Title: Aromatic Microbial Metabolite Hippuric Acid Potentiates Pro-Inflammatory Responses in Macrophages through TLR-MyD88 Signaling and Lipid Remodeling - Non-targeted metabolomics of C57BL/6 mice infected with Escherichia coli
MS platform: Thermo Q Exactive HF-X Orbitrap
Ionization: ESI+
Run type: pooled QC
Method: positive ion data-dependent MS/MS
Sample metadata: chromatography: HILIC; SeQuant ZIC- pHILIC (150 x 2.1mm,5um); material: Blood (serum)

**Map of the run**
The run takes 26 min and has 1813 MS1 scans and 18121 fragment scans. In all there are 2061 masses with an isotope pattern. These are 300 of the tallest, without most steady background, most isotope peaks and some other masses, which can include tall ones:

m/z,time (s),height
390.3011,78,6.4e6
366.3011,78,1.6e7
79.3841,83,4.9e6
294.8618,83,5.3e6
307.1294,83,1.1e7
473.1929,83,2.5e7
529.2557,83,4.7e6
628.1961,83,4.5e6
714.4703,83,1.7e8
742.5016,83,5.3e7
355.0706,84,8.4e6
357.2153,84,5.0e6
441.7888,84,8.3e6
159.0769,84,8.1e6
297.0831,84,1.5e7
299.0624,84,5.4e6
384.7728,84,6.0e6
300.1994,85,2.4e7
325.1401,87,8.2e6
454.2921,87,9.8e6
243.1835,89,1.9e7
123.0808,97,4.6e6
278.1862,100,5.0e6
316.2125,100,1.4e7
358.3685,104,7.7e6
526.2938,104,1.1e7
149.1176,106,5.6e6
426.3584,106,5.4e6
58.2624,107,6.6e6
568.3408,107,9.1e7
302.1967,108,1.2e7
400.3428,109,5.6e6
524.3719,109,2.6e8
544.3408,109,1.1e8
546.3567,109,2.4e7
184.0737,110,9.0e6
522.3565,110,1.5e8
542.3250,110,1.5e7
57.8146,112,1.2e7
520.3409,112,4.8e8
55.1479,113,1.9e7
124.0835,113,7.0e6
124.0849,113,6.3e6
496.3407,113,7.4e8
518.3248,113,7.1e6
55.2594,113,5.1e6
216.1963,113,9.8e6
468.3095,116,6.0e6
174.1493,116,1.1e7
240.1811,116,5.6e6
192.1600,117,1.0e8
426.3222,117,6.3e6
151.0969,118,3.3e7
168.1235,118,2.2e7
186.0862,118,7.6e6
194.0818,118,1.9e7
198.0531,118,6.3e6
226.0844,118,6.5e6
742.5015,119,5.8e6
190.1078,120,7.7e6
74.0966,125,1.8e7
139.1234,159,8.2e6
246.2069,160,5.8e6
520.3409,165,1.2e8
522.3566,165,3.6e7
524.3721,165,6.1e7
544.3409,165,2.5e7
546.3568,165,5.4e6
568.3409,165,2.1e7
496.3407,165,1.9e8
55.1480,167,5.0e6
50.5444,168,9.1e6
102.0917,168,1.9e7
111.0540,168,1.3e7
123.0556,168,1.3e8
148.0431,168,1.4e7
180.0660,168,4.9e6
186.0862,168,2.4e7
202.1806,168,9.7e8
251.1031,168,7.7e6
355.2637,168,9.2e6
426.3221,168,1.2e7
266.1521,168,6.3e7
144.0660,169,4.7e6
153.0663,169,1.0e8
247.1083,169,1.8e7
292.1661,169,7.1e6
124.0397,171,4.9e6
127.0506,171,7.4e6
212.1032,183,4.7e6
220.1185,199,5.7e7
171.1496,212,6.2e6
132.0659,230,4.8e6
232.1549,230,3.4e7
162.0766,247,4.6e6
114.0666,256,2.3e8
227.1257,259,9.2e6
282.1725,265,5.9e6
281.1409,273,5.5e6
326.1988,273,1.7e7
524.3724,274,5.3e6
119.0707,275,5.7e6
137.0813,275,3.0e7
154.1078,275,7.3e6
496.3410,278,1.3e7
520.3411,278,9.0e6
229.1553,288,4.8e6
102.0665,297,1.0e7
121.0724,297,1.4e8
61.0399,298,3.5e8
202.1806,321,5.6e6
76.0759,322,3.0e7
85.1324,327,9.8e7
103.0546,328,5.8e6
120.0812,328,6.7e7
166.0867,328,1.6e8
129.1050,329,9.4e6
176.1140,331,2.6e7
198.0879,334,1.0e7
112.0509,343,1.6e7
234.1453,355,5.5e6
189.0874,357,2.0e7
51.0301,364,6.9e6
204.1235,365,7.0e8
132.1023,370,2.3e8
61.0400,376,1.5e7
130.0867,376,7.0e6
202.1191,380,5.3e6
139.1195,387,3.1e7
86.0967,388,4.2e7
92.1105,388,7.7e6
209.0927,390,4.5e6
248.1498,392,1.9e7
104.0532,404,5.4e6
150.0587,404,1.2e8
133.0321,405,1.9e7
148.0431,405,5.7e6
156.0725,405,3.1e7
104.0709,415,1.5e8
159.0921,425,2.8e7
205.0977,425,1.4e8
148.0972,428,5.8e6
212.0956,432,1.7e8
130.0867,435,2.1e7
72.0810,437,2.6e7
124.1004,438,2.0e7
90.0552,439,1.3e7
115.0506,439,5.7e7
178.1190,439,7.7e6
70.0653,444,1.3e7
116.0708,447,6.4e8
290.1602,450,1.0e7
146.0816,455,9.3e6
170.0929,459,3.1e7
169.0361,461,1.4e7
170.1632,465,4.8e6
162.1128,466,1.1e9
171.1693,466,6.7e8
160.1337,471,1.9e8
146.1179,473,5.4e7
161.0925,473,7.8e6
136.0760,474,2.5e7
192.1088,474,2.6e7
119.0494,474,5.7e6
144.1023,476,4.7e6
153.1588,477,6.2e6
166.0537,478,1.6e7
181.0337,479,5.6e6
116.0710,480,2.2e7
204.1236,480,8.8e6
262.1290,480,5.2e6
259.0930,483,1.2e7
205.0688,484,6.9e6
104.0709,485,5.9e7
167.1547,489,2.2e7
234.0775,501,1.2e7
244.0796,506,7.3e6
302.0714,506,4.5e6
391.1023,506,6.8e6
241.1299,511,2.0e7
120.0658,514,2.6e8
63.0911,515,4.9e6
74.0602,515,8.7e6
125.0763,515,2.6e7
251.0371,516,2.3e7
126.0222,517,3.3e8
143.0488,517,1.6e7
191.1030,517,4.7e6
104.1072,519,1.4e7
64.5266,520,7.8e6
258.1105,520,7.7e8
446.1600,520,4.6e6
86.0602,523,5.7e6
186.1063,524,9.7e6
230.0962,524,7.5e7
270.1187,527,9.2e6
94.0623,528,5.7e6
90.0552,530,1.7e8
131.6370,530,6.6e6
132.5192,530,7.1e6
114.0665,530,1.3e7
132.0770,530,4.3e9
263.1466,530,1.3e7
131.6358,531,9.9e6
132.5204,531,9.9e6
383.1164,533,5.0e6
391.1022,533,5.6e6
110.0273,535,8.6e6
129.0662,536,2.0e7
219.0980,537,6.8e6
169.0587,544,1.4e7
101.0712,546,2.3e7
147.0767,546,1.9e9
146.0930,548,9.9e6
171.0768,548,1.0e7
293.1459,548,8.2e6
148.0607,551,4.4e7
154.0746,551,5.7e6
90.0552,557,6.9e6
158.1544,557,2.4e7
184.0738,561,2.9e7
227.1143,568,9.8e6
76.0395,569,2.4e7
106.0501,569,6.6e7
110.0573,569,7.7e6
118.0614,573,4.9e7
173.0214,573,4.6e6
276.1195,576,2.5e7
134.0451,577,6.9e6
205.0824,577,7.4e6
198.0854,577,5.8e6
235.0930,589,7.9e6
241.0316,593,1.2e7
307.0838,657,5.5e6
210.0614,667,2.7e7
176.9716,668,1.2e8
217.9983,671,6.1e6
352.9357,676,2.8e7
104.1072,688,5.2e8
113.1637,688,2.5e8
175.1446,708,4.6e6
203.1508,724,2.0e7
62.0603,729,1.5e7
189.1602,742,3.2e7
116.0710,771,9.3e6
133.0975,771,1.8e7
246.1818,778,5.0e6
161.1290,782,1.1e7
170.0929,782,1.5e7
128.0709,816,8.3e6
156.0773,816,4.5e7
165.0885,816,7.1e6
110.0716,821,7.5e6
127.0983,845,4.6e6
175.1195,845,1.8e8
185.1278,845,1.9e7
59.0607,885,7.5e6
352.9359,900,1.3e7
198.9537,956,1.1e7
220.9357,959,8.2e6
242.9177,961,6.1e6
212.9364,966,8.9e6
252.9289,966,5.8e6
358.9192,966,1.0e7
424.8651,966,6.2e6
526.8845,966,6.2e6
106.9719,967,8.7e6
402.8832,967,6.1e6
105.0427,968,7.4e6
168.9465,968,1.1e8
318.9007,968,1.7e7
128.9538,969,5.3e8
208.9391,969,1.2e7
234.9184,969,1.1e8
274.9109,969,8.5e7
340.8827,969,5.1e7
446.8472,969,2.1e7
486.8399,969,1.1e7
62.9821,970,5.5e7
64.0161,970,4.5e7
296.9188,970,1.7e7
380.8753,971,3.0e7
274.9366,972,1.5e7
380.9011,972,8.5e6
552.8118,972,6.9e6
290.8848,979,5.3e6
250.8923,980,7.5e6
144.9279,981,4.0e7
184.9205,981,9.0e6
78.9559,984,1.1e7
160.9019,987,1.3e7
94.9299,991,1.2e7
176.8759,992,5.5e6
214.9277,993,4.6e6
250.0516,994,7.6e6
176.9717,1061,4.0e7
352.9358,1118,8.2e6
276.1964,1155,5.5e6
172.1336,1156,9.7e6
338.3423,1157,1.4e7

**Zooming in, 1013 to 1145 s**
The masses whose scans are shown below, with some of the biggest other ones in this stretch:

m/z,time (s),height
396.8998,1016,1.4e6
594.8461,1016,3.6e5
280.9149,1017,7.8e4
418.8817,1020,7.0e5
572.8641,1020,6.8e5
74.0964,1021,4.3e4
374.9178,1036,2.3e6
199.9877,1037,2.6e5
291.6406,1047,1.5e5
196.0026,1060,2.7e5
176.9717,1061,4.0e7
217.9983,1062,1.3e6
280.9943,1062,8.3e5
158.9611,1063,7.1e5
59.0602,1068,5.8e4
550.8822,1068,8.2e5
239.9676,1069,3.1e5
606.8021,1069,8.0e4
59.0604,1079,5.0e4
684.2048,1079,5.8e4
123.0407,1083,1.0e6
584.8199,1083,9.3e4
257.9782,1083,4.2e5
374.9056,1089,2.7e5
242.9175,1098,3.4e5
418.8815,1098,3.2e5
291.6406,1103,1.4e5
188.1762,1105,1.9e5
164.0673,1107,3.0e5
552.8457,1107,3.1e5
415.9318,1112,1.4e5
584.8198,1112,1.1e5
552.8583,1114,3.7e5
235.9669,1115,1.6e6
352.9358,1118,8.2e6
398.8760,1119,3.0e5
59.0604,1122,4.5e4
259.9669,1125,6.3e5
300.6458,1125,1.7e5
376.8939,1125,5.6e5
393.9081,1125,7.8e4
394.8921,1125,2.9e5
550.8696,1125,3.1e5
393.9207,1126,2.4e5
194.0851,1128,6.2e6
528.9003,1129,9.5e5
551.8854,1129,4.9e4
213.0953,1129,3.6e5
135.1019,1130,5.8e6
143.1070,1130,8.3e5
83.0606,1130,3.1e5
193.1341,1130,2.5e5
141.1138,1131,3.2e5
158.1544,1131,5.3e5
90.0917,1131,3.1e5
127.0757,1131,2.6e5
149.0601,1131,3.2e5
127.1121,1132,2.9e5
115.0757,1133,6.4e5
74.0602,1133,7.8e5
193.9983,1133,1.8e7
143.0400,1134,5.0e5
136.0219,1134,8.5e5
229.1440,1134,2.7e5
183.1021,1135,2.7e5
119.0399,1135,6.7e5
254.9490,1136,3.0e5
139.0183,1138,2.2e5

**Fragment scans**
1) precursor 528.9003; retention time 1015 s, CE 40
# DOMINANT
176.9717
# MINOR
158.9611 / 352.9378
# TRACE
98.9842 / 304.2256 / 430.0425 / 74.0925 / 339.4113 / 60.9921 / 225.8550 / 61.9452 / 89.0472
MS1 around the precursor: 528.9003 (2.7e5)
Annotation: Likely inorganic or metal-containing ion.

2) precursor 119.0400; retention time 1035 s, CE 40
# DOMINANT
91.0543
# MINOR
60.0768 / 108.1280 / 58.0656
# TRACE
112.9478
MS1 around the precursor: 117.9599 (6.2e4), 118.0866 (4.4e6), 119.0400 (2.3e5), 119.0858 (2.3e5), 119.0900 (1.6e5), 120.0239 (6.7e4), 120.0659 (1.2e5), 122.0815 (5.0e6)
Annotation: Low-mass fragments fit 58.0656 C3H8N+. No confident formula. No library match. The spectrum may be mixed.

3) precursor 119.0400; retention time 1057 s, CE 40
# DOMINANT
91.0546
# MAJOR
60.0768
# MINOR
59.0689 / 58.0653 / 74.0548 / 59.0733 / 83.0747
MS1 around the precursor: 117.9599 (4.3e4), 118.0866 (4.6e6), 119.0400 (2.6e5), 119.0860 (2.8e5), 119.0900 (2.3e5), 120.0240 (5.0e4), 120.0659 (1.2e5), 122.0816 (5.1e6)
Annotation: Low-mass fragments fit 58.0653 C3H8N+. No confident formula. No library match. The spectrum may be mixed.

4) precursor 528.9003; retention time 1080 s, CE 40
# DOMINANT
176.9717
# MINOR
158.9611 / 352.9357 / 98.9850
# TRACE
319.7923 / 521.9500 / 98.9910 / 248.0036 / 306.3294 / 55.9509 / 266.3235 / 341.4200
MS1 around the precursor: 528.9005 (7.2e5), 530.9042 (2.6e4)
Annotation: Likely inorganic or metal-containing ion.

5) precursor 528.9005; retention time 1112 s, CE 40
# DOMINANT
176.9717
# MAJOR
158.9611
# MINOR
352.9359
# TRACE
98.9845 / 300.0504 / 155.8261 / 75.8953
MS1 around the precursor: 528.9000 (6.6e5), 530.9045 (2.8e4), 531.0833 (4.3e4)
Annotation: Likely inorganic or metal-containing ion.

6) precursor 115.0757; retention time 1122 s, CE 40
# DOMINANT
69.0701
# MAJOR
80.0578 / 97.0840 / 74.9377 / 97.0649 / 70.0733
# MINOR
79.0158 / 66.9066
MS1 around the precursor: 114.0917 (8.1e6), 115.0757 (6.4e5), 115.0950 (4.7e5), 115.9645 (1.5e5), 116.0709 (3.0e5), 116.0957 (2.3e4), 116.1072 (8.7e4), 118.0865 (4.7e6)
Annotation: Mass differences fit H2O to 97.0649, CH2O2 to 69.0701. Fragment formulas: 97.0649 C6H9O+, 69.0701 C5H9+. Ion C6H11O2+, likely [M+H]+ of C6H10O2; structure open.

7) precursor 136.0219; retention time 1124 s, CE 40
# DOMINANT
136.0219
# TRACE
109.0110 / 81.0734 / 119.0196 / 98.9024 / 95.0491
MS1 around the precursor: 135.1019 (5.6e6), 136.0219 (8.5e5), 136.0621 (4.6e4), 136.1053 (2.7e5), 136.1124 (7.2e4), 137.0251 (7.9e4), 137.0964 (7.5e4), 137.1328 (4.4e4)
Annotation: Composition C7H6NS+; not identified further.

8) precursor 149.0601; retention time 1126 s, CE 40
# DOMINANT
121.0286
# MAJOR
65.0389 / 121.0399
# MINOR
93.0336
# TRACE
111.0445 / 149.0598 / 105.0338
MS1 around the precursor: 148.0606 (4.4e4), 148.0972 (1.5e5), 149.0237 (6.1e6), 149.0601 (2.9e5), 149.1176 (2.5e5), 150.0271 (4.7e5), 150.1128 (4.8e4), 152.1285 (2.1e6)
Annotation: Assigned ions: 121.0286 C7H5O2+, 65.0389 C5H5+. Composition C9H9O2+; not identified further.
Possible structures for C9H10O3 [M+H-H2O]+ (probability):
  Ethyl salicylate, CCOC(=O)c1ccccc1O (0.23)
  2-Ethoxybenzoic acid, CCOc1ccccc1C(=O)O (0.03)
  not listed (0.74)

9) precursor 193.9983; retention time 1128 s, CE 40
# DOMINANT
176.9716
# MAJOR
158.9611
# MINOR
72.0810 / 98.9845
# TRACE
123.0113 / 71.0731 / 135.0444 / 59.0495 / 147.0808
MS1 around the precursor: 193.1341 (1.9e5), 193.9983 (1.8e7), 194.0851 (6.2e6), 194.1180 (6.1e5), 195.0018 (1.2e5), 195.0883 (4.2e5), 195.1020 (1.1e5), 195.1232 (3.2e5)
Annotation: Mass differences fit NH3 to 176.9716, H2O + NH3 to 158.9611. Fragments: 176.9716 CH7O6P2+, 158.9611 CH5O5P2+. Likely Medronic acid, O=P(O)(O)CP(=O)(O)O (CH6O6P2, [M+NH4]+).
Possible structures for CH6O6P2 [M+NH4]+ (probability):
  Medronic acid, O=P(O)(O)CP(=O)(O)O (0.80)
  not listed (0.20)

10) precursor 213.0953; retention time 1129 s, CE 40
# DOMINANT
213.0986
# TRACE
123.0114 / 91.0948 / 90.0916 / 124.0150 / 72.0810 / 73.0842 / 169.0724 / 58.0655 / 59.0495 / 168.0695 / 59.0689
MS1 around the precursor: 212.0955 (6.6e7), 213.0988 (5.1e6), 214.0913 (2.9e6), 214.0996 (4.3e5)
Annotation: Low-mass fragments fit 169.0724 C6H9N4O2+, 90.0916 C4H12NO+, 59.0495 C3H7O+, 58.0655 C3H8N+. No confident formula. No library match. The spectrum may be mixed.

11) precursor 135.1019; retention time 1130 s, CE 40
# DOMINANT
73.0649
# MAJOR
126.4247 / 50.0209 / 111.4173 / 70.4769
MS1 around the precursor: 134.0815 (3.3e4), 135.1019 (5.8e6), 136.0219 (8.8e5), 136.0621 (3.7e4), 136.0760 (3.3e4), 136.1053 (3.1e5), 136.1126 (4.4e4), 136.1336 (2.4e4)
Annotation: Composition C6H15O3+; not identified further. This scan alone may not settle the call. Much of the strong signal is not assigned to this ion.

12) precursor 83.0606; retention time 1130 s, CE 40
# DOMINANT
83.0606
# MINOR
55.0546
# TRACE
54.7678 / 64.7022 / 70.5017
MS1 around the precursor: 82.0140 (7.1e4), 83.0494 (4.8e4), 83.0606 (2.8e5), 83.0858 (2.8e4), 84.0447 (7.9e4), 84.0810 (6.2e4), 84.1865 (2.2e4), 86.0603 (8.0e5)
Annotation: Composition C4H7N2+; not identified further. This scan alone may not settle the call.

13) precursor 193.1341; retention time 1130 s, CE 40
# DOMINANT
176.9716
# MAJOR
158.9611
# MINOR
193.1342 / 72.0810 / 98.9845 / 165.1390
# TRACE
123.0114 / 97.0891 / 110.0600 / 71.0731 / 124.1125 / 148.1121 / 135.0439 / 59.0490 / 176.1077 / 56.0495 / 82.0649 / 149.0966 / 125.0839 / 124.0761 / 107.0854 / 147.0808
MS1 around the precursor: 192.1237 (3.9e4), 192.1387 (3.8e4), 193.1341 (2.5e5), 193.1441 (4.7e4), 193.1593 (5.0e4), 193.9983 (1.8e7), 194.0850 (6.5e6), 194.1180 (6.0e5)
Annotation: Mass differences fit CO to 165.1390. Composition C11H17N2O+; not identified further. This scan alone may not settle the call. Much of the strong signal is not assigned to this ion.

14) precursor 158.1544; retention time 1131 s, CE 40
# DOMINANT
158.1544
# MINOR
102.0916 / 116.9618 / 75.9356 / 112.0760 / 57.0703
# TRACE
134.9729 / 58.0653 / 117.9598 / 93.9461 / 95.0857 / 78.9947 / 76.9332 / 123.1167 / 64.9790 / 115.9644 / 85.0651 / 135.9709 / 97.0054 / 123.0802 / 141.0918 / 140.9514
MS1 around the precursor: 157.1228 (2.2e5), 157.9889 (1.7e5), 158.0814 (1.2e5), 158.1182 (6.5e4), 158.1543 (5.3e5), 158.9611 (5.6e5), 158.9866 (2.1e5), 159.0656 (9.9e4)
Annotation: Mass differences fit H2O + NH3 to 123.1167, C4H8 to 102.0916. Fragments: 102.0916 C5H12NO+, 95.0857 C7H11+, 58.0653 C3H8N+, 57.0703 C4H9+. Ion formula probably C9H20NO+.

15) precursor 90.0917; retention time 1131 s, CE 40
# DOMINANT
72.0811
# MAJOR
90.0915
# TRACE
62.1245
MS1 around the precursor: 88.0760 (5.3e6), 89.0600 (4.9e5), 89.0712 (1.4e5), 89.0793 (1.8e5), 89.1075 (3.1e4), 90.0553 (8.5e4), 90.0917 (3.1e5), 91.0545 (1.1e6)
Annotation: Mass differences fit H2O to 72.0811. Likely Dimethylethanolamine, CN(C)CCO (C4H11NO, [M+H]+). This scan alone may not settle the call.
Possible structures for C4H11NO [M+H]+ (probability):
  Dimethylethanolamine, CN(C)CCO (0.76)
  not listed (0.24)

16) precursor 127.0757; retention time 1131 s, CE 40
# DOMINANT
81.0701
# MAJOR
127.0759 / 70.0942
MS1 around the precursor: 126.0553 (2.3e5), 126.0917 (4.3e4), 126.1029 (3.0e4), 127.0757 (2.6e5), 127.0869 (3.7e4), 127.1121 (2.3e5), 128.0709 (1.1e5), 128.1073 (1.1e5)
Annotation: Mass differences fit CH2O2 to 81.0701. Ion formula probably C7H11O2+. Possibly formed in the source. The spectrum may be mixed.

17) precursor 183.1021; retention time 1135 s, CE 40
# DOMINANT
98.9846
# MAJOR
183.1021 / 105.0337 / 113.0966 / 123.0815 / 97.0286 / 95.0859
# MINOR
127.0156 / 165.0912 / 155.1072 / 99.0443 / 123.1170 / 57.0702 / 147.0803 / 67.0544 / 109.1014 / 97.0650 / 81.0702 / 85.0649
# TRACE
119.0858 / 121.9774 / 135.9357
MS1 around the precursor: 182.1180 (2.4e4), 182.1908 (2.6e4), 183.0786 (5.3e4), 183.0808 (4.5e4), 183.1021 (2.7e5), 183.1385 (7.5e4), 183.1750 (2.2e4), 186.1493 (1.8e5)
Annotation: Mass differences fit H2O to 165.0912, CO to 155.1072, 2 H2O to 147.0803, C2H4O2 to 123.0815. Peaks explained: 113.0966 C7H13O+, 105.0337 C7H5O+. Composition C10H15O3+; not identified further.

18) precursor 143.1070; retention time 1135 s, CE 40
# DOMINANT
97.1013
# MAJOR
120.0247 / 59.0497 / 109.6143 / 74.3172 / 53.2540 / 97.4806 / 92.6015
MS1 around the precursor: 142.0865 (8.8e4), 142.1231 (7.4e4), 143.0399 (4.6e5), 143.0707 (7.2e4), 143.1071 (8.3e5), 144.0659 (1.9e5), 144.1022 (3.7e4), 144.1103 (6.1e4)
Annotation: Mass differences fit CH2O2 to 97.1013. Peaks explained: 97.1013 C7H13+, 59.0497 C3H7O+. Ion C8H15O2+, likely [M+H]+ of C8H14O2; structure open. Much of the strong signal is not assigned to this ion.

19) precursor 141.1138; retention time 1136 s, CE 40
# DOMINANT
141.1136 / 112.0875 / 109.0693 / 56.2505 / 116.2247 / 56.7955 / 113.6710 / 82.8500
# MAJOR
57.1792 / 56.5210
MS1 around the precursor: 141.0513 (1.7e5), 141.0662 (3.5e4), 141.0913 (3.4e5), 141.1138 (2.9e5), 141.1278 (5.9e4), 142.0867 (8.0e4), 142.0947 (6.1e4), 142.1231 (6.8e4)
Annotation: Ion C6H13N4+, likely [M+H]+ of C6H12N4; structure open. Much of the strong signal is not assigned to this ion. The spectrum may be mixed.

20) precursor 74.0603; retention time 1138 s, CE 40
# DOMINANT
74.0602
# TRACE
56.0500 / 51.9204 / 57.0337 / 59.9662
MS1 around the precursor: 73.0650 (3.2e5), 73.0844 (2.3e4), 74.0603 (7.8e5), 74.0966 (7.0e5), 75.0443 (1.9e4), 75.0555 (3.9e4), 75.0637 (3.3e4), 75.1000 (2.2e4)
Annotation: Mass differences fit NH3 to 57.0337, H2O to 56.0500. Ion C3H8NO+, likely [M+H]+ of C3H7NO; structure open.
Possible structures for C3H7NO [M+H]+ (probability):
  Propanamide, CCC(N)=O (0.34)
  N-Methylacetamide, CNC(C)=O (0.11)
  2-aminoprop-2-en-1-ol, C=C(N)CO (0.10)
  not listed (0.45)

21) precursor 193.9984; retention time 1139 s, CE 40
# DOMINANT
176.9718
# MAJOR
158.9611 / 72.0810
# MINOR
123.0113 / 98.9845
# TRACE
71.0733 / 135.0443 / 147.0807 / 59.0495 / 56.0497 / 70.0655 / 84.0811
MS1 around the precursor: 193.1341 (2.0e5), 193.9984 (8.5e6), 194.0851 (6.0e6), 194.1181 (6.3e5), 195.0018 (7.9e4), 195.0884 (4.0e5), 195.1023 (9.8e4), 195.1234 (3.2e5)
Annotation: Mass differences fit NH3 to 176.9718, H2O + NH3 to 158.9611. Assigned ions: 176.9718 CH7O6P2+, 158.9611 CH5O5P2+. Ion CH10NO6P2+, likely [M+NH4]+ of CH6O6P2; structure open.
Possible structures for CH6O6P2 [M+NH4]+ (probability):
  Medronic acid, O=P(O)(O)CP(=O)(O)O (0.47)
  not listed (0.53)

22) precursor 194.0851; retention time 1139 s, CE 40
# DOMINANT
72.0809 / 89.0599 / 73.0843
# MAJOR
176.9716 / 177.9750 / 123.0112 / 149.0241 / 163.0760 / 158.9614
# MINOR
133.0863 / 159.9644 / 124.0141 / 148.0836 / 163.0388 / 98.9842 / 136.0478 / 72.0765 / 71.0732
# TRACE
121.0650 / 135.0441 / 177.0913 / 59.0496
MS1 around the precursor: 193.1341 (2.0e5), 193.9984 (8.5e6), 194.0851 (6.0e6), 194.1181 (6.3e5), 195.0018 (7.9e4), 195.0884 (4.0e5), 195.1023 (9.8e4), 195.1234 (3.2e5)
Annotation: Ion formula probably C7H16NO3S+. This scan alone may not settle the call. Much of the strong signal is not assigned to this ion. The spectrum may be mixed.

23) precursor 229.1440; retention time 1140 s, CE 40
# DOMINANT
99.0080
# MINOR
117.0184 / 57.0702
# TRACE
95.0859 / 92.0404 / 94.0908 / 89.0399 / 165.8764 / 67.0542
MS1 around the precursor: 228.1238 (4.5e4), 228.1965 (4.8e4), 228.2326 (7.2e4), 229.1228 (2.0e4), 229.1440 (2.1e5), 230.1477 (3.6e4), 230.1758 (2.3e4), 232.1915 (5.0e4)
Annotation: Assigned ions: 117.0184 C4H5O4+, 99.0080 C4H3O3+, 95.0859 C7H11+, 67.0542 C5H7+, 57.0702 C4H9+. Ion C12H21O4+, likely [M+H]+ of C12H20O4; structure open.

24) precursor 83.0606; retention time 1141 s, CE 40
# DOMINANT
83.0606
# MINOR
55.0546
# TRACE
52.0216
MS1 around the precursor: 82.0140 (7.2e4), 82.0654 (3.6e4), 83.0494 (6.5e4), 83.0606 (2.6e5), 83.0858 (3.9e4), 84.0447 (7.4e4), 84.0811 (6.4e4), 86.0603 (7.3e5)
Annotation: Composition C4H7N2+; not identified further. This scan alone may not settle the call.

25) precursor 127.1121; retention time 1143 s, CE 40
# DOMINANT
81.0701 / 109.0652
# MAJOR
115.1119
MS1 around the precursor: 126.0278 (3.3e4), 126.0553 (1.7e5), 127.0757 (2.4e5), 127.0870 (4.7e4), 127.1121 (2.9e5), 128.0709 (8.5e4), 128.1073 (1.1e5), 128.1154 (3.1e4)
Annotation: Composition C8H15O+; not identified further.
Possible structures for C8H14O [M+H]+ (probability):
  2-cyclopropyl-2-methylcyclobutan-1-ol, CC1(C2CC2)CCC1O (0.08)
  1-cyclobutyl-2-methylprop-2-en-1-ol, C=C(C)C(O)C1CCC1 (0.05)
  1-ethoxy-2-methylidenecyclopentane, C=C1CCCC1OCC (0.04)
  not listed (0.83)

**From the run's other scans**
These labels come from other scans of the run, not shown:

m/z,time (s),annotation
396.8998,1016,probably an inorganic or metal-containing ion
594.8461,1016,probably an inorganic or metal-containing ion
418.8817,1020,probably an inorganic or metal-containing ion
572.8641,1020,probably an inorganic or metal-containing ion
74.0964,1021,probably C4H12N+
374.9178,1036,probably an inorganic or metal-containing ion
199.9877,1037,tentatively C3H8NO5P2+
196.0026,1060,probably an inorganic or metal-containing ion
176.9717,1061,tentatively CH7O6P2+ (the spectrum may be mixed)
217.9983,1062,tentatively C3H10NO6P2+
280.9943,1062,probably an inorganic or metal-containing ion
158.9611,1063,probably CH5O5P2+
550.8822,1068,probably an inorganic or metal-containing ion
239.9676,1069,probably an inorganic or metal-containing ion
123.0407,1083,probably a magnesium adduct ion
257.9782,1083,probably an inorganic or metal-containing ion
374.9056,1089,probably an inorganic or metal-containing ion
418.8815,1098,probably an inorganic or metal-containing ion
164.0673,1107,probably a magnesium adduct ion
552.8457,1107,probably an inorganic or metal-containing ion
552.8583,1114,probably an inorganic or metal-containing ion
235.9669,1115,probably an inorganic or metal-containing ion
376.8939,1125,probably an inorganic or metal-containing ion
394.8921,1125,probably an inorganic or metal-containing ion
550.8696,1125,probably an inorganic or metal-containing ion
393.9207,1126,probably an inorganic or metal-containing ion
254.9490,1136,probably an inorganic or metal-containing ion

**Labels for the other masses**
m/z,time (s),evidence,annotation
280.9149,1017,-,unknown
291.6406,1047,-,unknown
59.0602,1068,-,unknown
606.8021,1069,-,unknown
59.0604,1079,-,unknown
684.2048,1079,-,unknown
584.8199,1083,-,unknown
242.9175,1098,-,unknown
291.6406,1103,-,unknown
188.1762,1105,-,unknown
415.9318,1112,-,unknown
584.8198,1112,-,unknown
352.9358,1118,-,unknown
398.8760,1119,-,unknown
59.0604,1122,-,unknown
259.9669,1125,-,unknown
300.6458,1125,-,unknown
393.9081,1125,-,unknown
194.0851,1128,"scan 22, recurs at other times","tentatively C7H16NO3S+ (the spectrum may be mixed) (perhaps background, or a peak's tail)"
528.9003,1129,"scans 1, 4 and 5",probably an inorganic or metal-containing ion
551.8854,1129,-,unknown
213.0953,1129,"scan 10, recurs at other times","unknown (perhaps background, or a peak's tail)"
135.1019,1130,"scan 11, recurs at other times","probably C6H15O3+ (the spectrum may be mixed) (perhaps background, or a peak's tail)"
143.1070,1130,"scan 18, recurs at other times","probably C8H14O2 [M+H]+ (the spectrum may be mixed) (perhaps background, or a peak's tail)"
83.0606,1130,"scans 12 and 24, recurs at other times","probably C4H7N2+ (perhaps background, or a peak's tail)"
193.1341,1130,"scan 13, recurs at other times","probably C11H17N2O+ (the spectrum may be mixed) (perhaps background, or a peak's tail)"
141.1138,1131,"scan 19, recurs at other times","probably C6H12N4 [M+H]+ (the spectrum may be mixed) (perhaps background, or a peak's tail)"
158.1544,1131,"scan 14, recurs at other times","tentatively C9H20NO+ (perhaps background, or a peak's tail)"
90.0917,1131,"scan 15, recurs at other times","likely Dimethylethanolamine, C4H11NO [M+H]+ (perhaps background, or a peak's tail)"
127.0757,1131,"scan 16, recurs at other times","tentatively C7H11O2+ (the spectrum may be mixed) (perhaps background, or a peak's tail)"
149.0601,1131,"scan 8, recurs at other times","C9H9O2+ (perhaps background, or a peak's tail)"
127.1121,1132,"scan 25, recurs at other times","C8H15O+ (perhaps background, or a peak's tail)"
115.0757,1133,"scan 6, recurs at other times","probably C6H10O2 [M+H]+ (perhaps background, or a peak's tail)"
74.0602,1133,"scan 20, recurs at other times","probably C3H7NO [M+H]+ (perhaps background, or a peak's tail)"
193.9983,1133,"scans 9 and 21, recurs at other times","likely Medronic acid, CH6O6P2 [M+NH4]+ (perhaps background, or a peak's tail)"
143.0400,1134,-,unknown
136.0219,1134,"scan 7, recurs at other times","C7H6NS+ (perhaps background, or a peak's tail)"
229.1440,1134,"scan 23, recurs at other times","probably C12H20O4 [M+H]+ (perhaps background, or a peak's tail)"
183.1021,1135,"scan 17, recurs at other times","C10H15O3+ (perhaps background, or a peak's tail)"
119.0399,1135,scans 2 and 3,unknown
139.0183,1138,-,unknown